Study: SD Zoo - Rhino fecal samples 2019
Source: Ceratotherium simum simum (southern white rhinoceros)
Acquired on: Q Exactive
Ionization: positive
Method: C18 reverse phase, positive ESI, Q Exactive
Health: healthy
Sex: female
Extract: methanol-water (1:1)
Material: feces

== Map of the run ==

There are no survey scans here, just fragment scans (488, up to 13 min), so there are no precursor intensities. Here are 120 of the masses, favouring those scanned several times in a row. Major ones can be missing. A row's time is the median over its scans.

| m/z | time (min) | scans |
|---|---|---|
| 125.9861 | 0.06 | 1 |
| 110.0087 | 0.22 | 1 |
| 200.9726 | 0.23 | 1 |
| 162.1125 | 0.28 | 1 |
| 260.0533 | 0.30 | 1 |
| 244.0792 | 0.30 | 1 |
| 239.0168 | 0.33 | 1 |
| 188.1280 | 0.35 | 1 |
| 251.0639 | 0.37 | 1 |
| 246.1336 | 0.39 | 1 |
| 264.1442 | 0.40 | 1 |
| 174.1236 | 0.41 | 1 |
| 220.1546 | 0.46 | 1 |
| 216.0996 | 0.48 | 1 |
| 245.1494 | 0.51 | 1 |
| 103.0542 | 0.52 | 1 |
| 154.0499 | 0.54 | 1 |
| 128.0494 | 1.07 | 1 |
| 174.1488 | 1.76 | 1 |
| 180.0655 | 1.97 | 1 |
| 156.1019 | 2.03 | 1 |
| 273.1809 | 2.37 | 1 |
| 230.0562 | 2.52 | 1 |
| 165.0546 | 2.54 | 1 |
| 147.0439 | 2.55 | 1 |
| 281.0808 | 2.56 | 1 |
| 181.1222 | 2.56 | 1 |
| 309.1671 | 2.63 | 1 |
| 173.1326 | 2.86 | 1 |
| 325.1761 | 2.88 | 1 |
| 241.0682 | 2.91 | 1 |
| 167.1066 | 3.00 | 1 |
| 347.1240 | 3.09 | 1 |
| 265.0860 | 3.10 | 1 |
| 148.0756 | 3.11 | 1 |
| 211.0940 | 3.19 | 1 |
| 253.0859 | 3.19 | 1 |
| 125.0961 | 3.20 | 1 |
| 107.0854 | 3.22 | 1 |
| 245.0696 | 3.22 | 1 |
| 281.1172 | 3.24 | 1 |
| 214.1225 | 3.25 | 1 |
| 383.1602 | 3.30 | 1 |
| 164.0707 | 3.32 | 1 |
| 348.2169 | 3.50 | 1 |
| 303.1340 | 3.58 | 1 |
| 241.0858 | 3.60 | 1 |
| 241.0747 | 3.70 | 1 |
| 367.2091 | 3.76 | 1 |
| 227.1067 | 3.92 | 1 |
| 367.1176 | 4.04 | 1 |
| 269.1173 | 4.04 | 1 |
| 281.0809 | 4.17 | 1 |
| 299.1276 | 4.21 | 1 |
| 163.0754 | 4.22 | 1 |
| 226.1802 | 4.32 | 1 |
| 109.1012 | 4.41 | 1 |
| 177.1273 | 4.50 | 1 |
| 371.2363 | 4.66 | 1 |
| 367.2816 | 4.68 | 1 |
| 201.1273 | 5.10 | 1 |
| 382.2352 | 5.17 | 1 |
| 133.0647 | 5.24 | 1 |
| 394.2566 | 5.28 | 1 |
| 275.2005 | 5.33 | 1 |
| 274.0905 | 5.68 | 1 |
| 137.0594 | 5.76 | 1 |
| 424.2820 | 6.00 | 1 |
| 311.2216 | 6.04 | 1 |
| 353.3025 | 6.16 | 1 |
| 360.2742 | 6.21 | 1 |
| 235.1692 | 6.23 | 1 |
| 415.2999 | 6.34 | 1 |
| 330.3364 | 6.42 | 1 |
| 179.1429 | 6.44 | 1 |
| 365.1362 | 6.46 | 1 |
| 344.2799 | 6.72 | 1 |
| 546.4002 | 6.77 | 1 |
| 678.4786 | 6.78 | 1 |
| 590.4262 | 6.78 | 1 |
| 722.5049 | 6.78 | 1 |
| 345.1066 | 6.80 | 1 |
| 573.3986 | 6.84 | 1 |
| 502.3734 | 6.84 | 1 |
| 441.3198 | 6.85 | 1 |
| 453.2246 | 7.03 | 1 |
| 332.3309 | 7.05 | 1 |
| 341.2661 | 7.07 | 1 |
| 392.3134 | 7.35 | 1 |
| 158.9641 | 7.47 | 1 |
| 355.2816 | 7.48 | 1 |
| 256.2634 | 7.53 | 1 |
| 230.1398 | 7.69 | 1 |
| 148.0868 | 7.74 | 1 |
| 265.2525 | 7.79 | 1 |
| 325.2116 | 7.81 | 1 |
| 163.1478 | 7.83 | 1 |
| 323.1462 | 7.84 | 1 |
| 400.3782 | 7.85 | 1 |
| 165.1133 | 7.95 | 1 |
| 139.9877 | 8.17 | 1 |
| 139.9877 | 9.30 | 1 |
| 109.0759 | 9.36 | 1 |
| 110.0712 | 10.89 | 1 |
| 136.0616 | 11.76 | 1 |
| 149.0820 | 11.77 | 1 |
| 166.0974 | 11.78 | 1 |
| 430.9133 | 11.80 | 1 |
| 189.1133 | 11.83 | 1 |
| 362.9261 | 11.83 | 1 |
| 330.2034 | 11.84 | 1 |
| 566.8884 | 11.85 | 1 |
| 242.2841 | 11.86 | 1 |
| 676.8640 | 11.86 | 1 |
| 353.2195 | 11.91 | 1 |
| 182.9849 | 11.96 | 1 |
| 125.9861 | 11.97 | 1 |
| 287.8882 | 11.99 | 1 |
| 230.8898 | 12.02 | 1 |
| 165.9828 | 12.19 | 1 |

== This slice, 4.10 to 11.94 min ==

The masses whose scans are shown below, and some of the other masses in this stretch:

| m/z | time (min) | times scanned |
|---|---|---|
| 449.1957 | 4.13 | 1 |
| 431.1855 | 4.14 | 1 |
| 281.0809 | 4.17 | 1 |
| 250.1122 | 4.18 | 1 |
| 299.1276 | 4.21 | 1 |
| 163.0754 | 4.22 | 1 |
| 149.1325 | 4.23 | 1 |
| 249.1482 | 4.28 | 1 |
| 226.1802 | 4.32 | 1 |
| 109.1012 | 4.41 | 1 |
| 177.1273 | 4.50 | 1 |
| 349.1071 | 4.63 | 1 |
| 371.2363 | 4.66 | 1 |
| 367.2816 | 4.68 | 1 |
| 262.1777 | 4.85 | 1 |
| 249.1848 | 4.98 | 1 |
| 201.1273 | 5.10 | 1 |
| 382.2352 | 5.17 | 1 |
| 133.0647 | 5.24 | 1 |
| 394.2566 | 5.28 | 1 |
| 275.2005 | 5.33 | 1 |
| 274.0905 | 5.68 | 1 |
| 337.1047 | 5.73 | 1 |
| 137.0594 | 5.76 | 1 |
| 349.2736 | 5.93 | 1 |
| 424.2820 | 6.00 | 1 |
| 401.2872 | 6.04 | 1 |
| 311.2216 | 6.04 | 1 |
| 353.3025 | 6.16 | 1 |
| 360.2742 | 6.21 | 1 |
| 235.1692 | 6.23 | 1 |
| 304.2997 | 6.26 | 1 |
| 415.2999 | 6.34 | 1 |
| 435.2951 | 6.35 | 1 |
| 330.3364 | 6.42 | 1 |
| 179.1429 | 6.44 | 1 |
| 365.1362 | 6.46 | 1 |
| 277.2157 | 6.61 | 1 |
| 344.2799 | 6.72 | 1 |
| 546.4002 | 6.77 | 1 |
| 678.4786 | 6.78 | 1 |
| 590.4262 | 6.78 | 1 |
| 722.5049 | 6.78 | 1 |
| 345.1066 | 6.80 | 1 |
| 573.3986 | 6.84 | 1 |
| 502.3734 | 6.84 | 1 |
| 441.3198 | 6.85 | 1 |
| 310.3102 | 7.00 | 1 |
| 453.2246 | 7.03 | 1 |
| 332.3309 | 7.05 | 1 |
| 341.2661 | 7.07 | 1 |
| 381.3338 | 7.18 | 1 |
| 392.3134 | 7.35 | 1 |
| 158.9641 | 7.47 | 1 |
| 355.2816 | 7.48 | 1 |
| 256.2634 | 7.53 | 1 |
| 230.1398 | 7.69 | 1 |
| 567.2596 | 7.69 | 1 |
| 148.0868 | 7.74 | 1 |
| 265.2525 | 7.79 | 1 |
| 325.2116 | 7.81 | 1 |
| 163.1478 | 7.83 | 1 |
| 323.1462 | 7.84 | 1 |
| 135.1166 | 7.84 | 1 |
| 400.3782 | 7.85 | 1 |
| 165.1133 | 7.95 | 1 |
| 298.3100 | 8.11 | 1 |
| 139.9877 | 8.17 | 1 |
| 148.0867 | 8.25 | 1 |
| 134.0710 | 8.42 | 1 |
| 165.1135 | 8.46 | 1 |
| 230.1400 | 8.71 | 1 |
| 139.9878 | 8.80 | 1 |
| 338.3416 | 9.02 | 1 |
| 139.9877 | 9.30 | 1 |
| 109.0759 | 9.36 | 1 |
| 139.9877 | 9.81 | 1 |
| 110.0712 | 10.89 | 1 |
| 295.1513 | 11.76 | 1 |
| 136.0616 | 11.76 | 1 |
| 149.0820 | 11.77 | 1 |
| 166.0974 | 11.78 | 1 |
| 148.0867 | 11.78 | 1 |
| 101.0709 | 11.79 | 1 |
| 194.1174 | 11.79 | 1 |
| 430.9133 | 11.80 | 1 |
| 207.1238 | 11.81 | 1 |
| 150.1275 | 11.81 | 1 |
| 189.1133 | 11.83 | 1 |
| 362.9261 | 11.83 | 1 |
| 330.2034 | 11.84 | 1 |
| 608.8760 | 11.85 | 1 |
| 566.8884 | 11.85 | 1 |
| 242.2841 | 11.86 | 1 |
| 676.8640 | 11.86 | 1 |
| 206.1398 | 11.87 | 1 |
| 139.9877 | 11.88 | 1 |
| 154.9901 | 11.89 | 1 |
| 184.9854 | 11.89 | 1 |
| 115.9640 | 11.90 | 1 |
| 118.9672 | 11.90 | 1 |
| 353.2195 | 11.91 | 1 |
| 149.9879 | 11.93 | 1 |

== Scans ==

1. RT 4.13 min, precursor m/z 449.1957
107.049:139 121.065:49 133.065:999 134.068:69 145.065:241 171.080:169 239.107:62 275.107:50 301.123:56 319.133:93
C27H29O6+; most likely C27H28O6 as [M+H]+. No structure assigned. Estimated probability 0.90.
Peak formulas, by exact mass: 107.049 C7H7O+; 121.065 C8H9O+; 133.065 C9H9O+; 145.065 C10H9O+; 171.080 C12H11O+; 239.107 C16H15O2+; 275.107 C19H15O2+; 301.123 C21H17O2+; 319.133 C21H19O3+

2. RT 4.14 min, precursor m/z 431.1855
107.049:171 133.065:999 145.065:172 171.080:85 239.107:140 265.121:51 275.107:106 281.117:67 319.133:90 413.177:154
Ion formula C27H27O5+; adduct and structure open. Estimated probability 0.94.
Peak formulas, by exact mass: 107.049 C7H7O+; 133.065 C9H9O+; 145.065 C10H9O+; 171.080 C12H11O+; 239.107 C16H15O2+; 265.121 C18H17O2+; 275.107 C19H15O2+; 281.117 C18H17O3+; 319.133 C21H19O3+

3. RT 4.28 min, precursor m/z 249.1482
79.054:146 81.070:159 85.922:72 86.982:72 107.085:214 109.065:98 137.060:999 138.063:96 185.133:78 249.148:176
C15H21O3+; most likely C15H20O3 as [M+H]+. No structure assigned. Estimated probability 0.82.
Peak formulas, by exact mass: 79.054 C6H7+; 81.070 C6H9+; 107.085 C8H11+; 109.065 C7H9O+; 137.060 C8H9O2+; 185.133 C14H17+ (loss of CH2O2 + H2O); 249.148 precursor

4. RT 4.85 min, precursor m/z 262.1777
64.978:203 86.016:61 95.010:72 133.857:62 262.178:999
Ion formula C14H25NNaO2+; adduct and structure open. Another ion of the same compound would help confirm this.

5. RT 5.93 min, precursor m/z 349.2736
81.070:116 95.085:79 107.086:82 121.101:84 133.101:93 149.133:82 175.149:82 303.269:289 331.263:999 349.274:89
Ion formula C22H37O3+; adduct and structure open. Estimated probability 1.00.
Peak formulas, by exact mass: 81.070 C6H9+; 95.085 C7H11+; 107.086 C8H11+; 121.101 C9H13+; 133.101 C10H13+; 149.133 C11H17+; 175.149 C13H19+; 303.269 C21H35O+ (loss of CH2O2); 331.263 C22H35O2+ (loss of H2O); 349.274 precursor

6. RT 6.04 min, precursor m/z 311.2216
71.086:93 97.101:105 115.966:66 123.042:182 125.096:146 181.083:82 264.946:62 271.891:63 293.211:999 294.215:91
Tentatively the lipid FA 18:3;O2 (C18H30O4, [M+H]+). Estimated probability 0.66.
Peak formulas, by exact mass: 71.086 C5H11+; 97.101 C7H13+; 125.096 C8H13O+; 293.211 C18H29O3+ (loss of H2O)

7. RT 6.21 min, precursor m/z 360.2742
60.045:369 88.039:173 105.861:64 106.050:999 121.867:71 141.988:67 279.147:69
C19H38NO5+; most likely C19H37NO5 as [M+H]+. No structure assigned. Estimated probability 0.96. Class: Carboxylic acids and derivatives.
Ranked candidates for C19H37NO5 [M+H]+: O=C(CCCCCCCCCCCCCCCO)NC(CO)C(=O)O (in silico): 10%; 3-hydroxyhexadecanoyl serine, CCCCCCCCCCCCCC(O)CC(=O)NC(CO)C(=O)O (in silico): 4%; none of these: 86%
Peak formulas, by exact mass: 60.045 C2H6NO+; 88.039 C3H6NO2+; 106.050 C3H8NO3+

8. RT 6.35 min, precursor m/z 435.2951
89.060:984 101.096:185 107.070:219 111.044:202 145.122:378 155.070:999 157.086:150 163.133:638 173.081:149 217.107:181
[M+H]+, C22H42O8, CCCCOCCOCCOC(=O)CCCCC(=O)OCCOCCOCCCC, Bis[2-(2-butoxyethoxy)ethyl] hexandioate [level 2] Isomers are not excluded.
Peak formulas, by exact mass: 89.060 C4H9O2+; 101.096 C6H13O+ (piece *CCOCCCC); 107.070 C4H11O3+; 111.044 C6H7O2+; 145.122 C8H17O2+ (piece *CCOCCOCCCC); 155.070 C8H11O3+; 157.086 C8H13O3+; 163.133 C8H19O3+ (piece *OCCOCCOCCCC); 173.081 C8H13O4+; 217.107 C10H17O5+

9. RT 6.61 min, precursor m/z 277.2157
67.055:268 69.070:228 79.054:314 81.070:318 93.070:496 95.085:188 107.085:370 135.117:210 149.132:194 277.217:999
Lipid FA 18:4 (C18H28O2, [M+H]+), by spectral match. The chain is known only by its carbons and double bonds. Compound class: fatty acid.
Peak formulas, by exact mass: 67.055 C5H7+; 69.070 C5H9+; 79.054 C6H7+; 81.070 C6H9+; 93.070 C7H9+; 95.085 C7H11+; 107.085 C8H11+; 135.117 C10H15+; 149.132 C11H17+; 277.217 precursor

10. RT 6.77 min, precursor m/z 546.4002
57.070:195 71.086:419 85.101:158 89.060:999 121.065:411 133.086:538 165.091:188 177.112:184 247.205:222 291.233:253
Level 3: related to the [M+NH4]+ ion of Nonoxynol-9, CCCCCCCCCc1ccc(OCCOCCOCCOCCOCCOCCOCCOCCOCCO)cc1, with -C4H8O2 (-88.0524 Da). (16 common, 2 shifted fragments) That gives C29H52O8 ([M+NH4]+).
Peak formulas, by exact mass: 57.070 C4H9+; 71.086 C5H11+; 85.101 C6H13+; 121.065 C8H9O+; 165.091 C10H13O2+; 247.205 C17H27O+; 291.233 C19H31O2+

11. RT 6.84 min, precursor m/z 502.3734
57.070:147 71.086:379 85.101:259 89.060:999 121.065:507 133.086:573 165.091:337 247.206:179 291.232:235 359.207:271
Ion formula C27H52NO7+; adduct and structure open. Estimated probability 1.00. Class: Benzene and substituted derivatives.
Peak formulas, by exact mass: 57.070 C4H9+; 71.086 C5H11+; 85.101 C6H13+; 121.065 C8H9O+; 165.091 C10H13O2+; 247.206 C17H27O+; 359.207 C18H31O7+

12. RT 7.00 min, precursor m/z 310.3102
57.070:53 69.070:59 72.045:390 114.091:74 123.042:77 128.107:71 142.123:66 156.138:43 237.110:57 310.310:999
Probably FA 18:1 amide of dimethylamine, C20H39NO, as [M+H]+. Estimated probability 0.72.
Peak formulas, by exact mass: 57.070 C4H9+; 69.070 C5H9+; 72.045 C3H6NO+; 114.091 C6H12NO+; 128.107 C7H14NO+; 142.123 C8H16NO+; 156.138 C9H18NO+; 310.310 precursor

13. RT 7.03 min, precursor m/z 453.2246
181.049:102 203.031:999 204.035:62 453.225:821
C25H34NaO6+; most likely C25H34O6 as [M+Na]+. No structure assigned. Estimated probability 0.98.
Ranked candidates for C25H34O6 [M+Na]+: Myrothecisin C, CC(=O)OC1CC=C2C(CCC(C)C2(C)Cc2c(O)cc(CO)c(C=O)c2O)C1(C)C: 16%; Stachybotrysin B, CC(=O)OC1CCC2(C)C(CCC(C)C23Cc2c(O)cc(CO)c(C=O)c2O3)C1(C)C: 9%; Hongoquercin B, CC(=O)OC1CCC2(C)C3Cc4c(cc(C)c(C(=O)O)c4O)OC3(C)CCC2C1(C)C: 5%; none of these: 70%
Peak formulas, by exact mass: 181.049 C9H9O4+; 203.031 C9H8NaO4+; 453.225 precursor

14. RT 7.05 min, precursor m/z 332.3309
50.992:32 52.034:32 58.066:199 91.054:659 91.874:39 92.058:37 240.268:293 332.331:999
Ion formula C23H42N+; adduct and structure open. Estimated probability 1.00.
Peak formulas, by exact mass: 58.066 C3H8N+; 91.054 C7H7+; 240.268 C16H34N+ (loss of C7H8); 332.331 precursor

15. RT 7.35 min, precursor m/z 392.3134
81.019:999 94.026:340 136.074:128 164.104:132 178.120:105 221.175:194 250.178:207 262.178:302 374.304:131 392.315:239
Best ion formula, uncertain: C22H43NNaO3+. Estimated probability 0.66.
Peak formulas, by exact mass: 94.026 C3H5NNaO+; 136.074 C6H11NNaO+; 164.104 C8H15NNaO+; 178.120 C9H17NNaO+; 250.178 C13H25NNaO2+; 262.178 C14H25NNaO2+; 374.304 C22H41NNaO2+ (loss of H2O); 392.315 precursor

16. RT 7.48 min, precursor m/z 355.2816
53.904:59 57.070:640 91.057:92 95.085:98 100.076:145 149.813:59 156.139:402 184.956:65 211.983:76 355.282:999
Fragments with one fitting formula: 100.076 C5H10NO+, 95.085 C7H11+, 57.070 C4H9+. Formula: undetermined. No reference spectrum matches.

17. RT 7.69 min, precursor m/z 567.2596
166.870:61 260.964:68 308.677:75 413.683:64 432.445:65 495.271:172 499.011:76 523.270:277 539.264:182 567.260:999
Losses from the precursor: CO to 539.264, CO2 to 523.270. Formula: undetermined. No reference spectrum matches.

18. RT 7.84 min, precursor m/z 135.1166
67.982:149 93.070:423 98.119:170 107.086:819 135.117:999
Ion formula C10H15+; adduct and structure open. Estimated probability 0.99.
Peak formulas, by exact mass: 93.070 C7H9+ (loss of C3H6); 107.086 C8H11+ (loss of C2H4); 135.117 precursor

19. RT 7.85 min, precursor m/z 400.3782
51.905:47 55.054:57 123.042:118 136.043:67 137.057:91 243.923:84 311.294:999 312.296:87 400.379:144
Best ion formula, uncertain: C24H50NO3+. Estimated probability 0.86.
Peak formulas, by exact mass: 55.054 C4H7+; 311.294 C20H39O2+ (loss of C4H11NO); 400.379 precursor

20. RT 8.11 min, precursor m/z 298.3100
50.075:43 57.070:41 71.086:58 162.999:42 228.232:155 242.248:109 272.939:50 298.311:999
C19H40NO+; most likely C19H39NO as [M+H]+. No structure assigned. Estimated probability 0.95.
Peak formulas, by exact mass: 57.070 C4H9+; 71.086 C5H11+; 228.232 C14H30NO+ (loss of C5H10); 242.248 C15H32NO+ (loss of C4H8); 298.311 precursor

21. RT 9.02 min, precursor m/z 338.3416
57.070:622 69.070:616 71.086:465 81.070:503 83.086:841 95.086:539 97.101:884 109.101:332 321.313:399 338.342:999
[M+H]+ of FA 22:1 amide, C22H43NO; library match, given at the level the spectrum supports. The chain is known only by its carbons and double bonds.
Peak formulas, by exact mass: 57.070 C4H9+; 69.070 C5H9+; 71.086 C5H11+; 81.070 C6H9+; 83.086 C6H11+; 95.086 C7H11+; 97.101 C7H13+; 109.101 C8H13+; 338.342 precursor

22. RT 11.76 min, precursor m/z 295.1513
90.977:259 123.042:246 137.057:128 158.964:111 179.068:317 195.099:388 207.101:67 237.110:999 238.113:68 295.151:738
C14H24NaO5+; most likely C14H24O5 as [M+Na]+. No structure assigned. Estimated probability 0.81.
Ranked candidates for C14H24O5 [M+Na]+: CC(CC1COC(C)(C)O1)C1OC(C)(C)OC1C=O: 10%; CC=CC1OC(C)(C)OC1C(O)C1COC(C)(C)O1: 5%; none of these: 85%
Peak formulas, by exact mass: 123.042 C5H8NaO2+; 137.057 C6H10NaO2+; 179.068 C8H12NaO3+; 195.099 C9H16NaO3+; 237.110 C11H18NaO4+ (loss of C3H6O); 295.151 precursor

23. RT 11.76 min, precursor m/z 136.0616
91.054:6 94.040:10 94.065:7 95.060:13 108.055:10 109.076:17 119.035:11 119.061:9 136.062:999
Ion formula C5H6N5+; adduct and structure open.

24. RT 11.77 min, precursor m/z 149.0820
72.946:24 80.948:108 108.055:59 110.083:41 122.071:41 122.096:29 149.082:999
Ion formula C7H9N4+; adduct and structure open.

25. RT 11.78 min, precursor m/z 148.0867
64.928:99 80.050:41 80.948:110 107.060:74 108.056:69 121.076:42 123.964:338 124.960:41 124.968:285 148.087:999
Best ion formula, uncertain: C8H10N3+.

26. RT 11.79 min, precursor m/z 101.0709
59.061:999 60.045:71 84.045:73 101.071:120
C4H9N2O+; most likely C4H8N2O as [M+H]+. No structure assigned. Estimated probability 0.82.
Ranked candidates for C4H8N2O [M+H]+: N-(1-aminoethylidene)acetamide, CC(=O)N=C(C)N: 20%; N-(methyliminomethyl)acetamide, CN=CNC(C)=O: 5%; none of these: 75%
Peak formulas, by exact mass: 59.061 C2H7N2+ (loss of C2H2O); 60.045 C2H6NO+ (loss of C2H3N); 84.045 C4H6NO+ (loss of NH3); 101.071 precursor

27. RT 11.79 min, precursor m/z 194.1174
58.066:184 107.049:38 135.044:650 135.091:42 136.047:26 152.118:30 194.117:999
[M]+ of C11H16NO2; best candidate, uncertain: (4-carboxyphenyl)methyl-trimethylazanium, C[N+](C)(C)Cc1ccc(C(=O)O)cc1. Estimated probability 0.56.
Ranked candidates for C11H16NO2 [M]+: (4-carboxyphenyl)methyl-trimethylazanium, C[N+](C)(C)Cc1ccc(C(=O)O)cc1: 56%; (3-carboxyphenyl)methyl-trimethylazanium, C[N+](C)(C)Cc1cccc(C(=O)O)c1: 6%; none of these: 38%
Peak formulas, by exact mass: 58.066 C3H8N+; 107.049 C7H7O+ (loss of C4H9NO); 135.044 C8H7O2+ (loss of C3H9N); 194.117 precursor

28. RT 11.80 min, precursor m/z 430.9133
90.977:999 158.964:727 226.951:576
Likely salt cluster ion. Estimated probability 0.84.

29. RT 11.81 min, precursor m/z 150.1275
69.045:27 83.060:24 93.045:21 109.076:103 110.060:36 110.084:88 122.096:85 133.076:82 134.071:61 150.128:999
Ion formula C10H16N+; adduct and structure open.

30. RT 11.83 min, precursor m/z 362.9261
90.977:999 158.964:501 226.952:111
Likely salt cluster ion. Estimated probability 0.94.

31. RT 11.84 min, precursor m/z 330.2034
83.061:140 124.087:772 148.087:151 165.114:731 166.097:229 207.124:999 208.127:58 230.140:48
Best ion formula, uncertain: C16H24N7O+. Another ion of the same compound would help confirm this. Estimated probability 0.62.
Peak formulas, by exact mass: 83.061 C4H7N2+; 124.087 C6H10N3+; 148.087 C8H10N3+; 165.114 C8H13N4+; 166.097 C8H12N3O+; 207.124 C10H15N4O+; 230.140 C12H16N5+

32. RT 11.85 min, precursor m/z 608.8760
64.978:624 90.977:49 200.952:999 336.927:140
Likely inorganic or metal-containing ion. Estimated probability 0.80.

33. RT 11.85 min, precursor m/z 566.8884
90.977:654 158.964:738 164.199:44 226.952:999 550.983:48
Likely salt cluster ion. Estimated probability 0.80.

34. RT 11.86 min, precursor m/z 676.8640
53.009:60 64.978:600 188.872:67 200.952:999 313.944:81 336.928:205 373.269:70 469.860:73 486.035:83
Likely inorganic or metal-containing ion. Estimated probability 0.80.

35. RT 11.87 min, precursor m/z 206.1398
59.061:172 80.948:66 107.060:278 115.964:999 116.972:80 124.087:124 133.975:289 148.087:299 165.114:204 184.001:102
Ion formula C10H16N5+; adduct and structure open. Much of the strong signal is not assigned to this ion.

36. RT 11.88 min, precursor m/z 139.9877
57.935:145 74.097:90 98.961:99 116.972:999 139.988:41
Likely inorganic or metal-containing ion. A better scan would help confirm this. Estimated probability 0.78.

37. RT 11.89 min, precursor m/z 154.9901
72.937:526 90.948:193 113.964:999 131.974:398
Likely inorganic or metal-containing ion. Estimated probability 0.80.

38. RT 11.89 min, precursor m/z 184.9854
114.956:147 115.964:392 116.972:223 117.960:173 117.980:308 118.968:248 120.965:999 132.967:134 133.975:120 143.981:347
Likely inorganic or metal-containing ion. Estimated probability 0.80.

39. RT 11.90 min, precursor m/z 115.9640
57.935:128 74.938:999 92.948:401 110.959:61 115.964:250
Likely inorganic or metal-containing ion. Estimated probability 0.80.

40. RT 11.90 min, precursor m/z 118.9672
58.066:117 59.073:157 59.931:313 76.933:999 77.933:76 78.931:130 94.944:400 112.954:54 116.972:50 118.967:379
Likely inorganic or metal-containing ion. Estimated probability 0.80.

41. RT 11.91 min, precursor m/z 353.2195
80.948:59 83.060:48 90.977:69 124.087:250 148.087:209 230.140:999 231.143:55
Probably not a sample metabolite as such: magnesium adduct ion, MgC13H35N3O4S+. A better scan would help confirm this. Estimated probability 0.69.

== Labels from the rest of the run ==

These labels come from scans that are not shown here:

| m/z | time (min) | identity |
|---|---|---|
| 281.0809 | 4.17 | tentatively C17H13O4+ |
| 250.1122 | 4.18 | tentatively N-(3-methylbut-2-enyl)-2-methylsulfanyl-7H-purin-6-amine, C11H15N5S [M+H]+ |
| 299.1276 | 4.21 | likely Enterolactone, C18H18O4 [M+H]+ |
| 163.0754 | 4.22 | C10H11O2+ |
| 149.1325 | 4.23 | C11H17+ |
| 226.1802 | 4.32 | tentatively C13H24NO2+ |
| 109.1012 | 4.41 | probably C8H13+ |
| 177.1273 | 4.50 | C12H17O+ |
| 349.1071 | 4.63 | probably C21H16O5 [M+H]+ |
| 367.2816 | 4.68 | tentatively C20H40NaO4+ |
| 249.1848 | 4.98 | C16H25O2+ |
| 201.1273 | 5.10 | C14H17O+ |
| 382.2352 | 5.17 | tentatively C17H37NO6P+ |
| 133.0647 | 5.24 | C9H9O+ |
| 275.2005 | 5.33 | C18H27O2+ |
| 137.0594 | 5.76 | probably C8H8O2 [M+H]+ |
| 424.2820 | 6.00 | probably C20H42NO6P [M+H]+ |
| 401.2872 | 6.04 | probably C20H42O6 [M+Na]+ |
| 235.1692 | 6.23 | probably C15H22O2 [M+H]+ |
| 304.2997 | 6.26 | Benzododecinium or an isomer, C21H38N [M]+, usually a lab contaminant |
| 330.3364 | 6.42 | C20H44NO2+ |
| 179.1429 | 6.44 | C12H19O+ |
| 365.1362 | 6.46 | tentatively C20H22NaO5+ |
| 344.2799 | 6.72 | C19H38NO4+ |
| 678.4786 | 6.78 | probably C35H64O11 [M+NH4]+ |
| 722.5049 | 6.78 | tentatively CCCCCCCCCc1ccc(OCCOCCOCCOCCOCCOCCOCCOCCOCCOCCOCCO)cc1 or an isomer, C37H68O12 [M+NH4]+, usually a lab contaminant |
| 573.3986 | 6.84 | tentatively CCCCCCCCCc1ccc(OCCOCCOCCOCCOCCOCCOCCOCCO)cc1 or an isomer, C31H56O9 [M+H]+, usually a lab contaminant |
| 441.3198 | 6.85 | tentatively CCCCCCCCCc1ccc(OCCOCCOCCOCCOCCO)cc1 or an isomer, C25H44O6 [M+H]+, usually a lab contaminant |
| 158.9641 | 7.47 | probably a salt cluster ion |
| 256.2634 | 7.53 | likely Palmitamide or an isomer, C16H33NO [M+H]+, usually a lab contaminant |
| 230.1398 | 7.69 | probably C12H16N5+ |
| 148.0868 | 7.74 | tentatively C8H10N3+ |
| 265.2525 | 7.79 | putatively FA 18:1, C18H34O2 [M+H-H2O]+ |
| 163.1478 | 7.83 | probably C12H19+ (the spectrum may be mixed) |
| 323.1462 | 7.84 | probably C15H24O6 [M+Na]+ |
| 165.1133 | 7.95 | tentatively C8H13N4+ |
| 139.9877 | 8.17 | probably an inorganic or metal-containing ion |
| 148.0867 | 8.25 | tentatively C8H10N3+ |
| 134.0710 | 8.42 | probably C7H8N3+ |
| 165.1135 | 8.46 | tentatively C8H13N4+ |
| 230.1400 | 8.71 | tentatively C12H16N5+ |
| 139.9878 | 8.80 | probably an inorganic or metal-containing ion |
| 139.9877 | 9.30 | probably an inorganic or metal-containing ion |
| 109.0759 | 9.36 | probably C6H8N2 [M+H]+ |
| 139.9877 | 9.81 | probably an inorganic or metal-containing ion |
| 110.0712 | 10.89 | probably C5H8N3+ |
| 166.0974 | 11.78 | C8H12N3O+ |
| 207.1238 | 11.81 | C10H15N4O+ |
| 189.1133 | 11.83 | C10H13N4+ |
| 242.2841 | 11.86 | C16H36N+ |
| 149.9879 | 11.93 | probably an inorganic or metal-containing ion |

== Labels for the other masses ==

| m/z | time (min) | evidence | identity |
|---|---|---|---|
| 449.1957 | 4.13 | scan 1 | probably C27H28O6 [M+H]+ |
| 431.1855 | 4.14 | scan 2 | C27H27O5+ |
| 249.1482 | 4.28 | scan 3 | probably C15H20O3 [M+H]+ |
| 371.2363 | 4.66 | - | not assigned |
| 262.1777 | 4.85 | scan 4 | probably C14H25NNaO2+ |
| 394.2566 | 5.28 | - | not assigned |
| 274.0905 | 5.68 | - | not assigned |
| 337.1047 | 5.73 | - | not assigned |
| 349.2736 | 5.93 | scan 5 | C22H37O3+ |
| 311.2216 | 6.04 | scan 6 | tentatively FA 18:3;O2, C18H30O4 [M+H]+ |
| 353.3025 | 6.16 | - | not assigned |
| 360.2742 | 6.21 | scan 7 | probably C19H37NO5 [M+H]+ |
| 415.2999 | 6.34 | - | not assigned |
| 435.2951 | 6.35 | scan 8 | putatively Bis[2-(2-butoxyethoxy)ethyl] hexandioate, C22H42O8 [M+H]+, usually a lab contaminant |
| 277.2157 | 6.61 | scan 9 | putatively FA 18:4, C18H28O2 [M+H]+ |
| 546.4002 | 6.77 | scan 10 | probably C29H52O8 [M+NH4]+, in a PEG-type series, so probably a contaminant |
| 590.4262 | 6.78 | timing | probably [M+NH4]+ of the molecule that gives 573.3986 (tentatively CCCCCCCCCc1ccc(OCCOCCOCCOCCOCCOCCOCCOCCO)cc1 or an isomer), usually a lab contaminant |
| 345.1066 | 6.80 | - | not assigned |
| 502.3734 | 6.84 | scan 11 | C27H52NO7+, in a PEG-type series, so probably a contaminant |
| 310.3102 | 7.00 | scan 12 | likely FA 18:1 amide of dimethylamine, C20H39NO [M+H]+, usually a lab contaminant |
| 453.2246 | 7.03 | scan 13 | probably C25H34O6 [M+Na]+ |
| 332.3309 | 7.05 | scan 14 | C23H42N+ |
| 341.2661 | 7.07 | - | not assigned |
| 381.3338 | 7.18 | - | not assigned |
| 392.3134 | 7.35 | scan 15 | tentatively C22H43NNaO3+ |
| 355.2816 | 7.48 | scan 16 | not assigned |
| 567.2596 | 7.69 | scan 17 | not assigned |
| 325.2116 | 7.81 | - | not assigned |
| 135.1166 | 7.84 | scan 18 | C10H15+ |
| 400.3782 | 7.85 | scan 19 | tentatively C24H50NO3+ |
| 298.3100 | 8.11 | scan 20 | probably C19H39NO [M+H]+ |
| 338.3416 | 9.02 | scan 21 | putatively FA 22:1 amide, C22H43NO [M+H]+, usually a lab contaminant |
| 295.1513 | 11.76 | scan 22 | probably C14H24O5 [M+Na]+ |
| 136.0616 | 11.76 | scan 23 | probably C5H6N5+ |
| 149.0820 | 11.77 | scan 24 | probably C7H9N4+ |
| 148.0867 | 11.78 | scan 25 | tentatively C8H10N3+ |
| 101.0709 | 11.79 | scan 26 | probably C4H8N2O [M+H]+ |
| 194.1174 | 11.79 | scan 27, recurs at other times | tentatively (4-carboxyphenyl)methyl-trimethylazanium, C11H16NO2 [M]+, usually a lab contaminant (perhaps background, or a peak's tail) |
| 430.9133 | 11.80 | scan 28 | probably a salt cluster ion |
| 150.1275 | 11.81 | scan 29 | probably C10H16N+ |
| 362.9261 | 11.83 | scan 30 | probably a salt cluster ion |
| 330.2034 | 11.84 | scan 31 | tentatively C16H24N7O+ |
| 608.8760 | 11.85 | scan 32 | probably an inorganic or metal-containing ion |
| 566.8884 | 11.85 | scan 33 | probably a salt cluster ion |
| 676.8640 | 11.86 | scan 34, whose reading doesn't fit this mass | not assigned |
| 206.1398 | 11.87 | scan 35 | probably C10H16N5+ (the spectrum may be mixed) |
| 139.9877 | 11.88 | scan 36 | probably an inorganic or metal-containing ion |
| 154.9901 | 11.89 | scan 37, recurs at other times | probably an inorganic or metal-containing ion (perhaps background, or a peak's tail) |
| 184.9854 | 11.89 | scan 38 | probably an inorganic or metal-containing ion |
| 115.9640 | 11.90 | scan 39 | probably an inorganic or metal-containing ion |
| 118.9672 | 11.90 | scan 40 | probably an inorganic or metal-containing ion |
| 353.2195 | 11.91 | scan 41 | probably a magnesium adduct ion |

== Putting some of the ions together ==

- At 6.84 min, 2 masses probably come from one molecule, tentatively CCCCCCCCCc1ccc(OCCOCCOCCOCCOCCOCCOCCOCCO)cc1 or an isomer (C31H56O9), usually a lab contaminant: 573.3986 [M+H]+ and 590.4262 [M+NH4]+.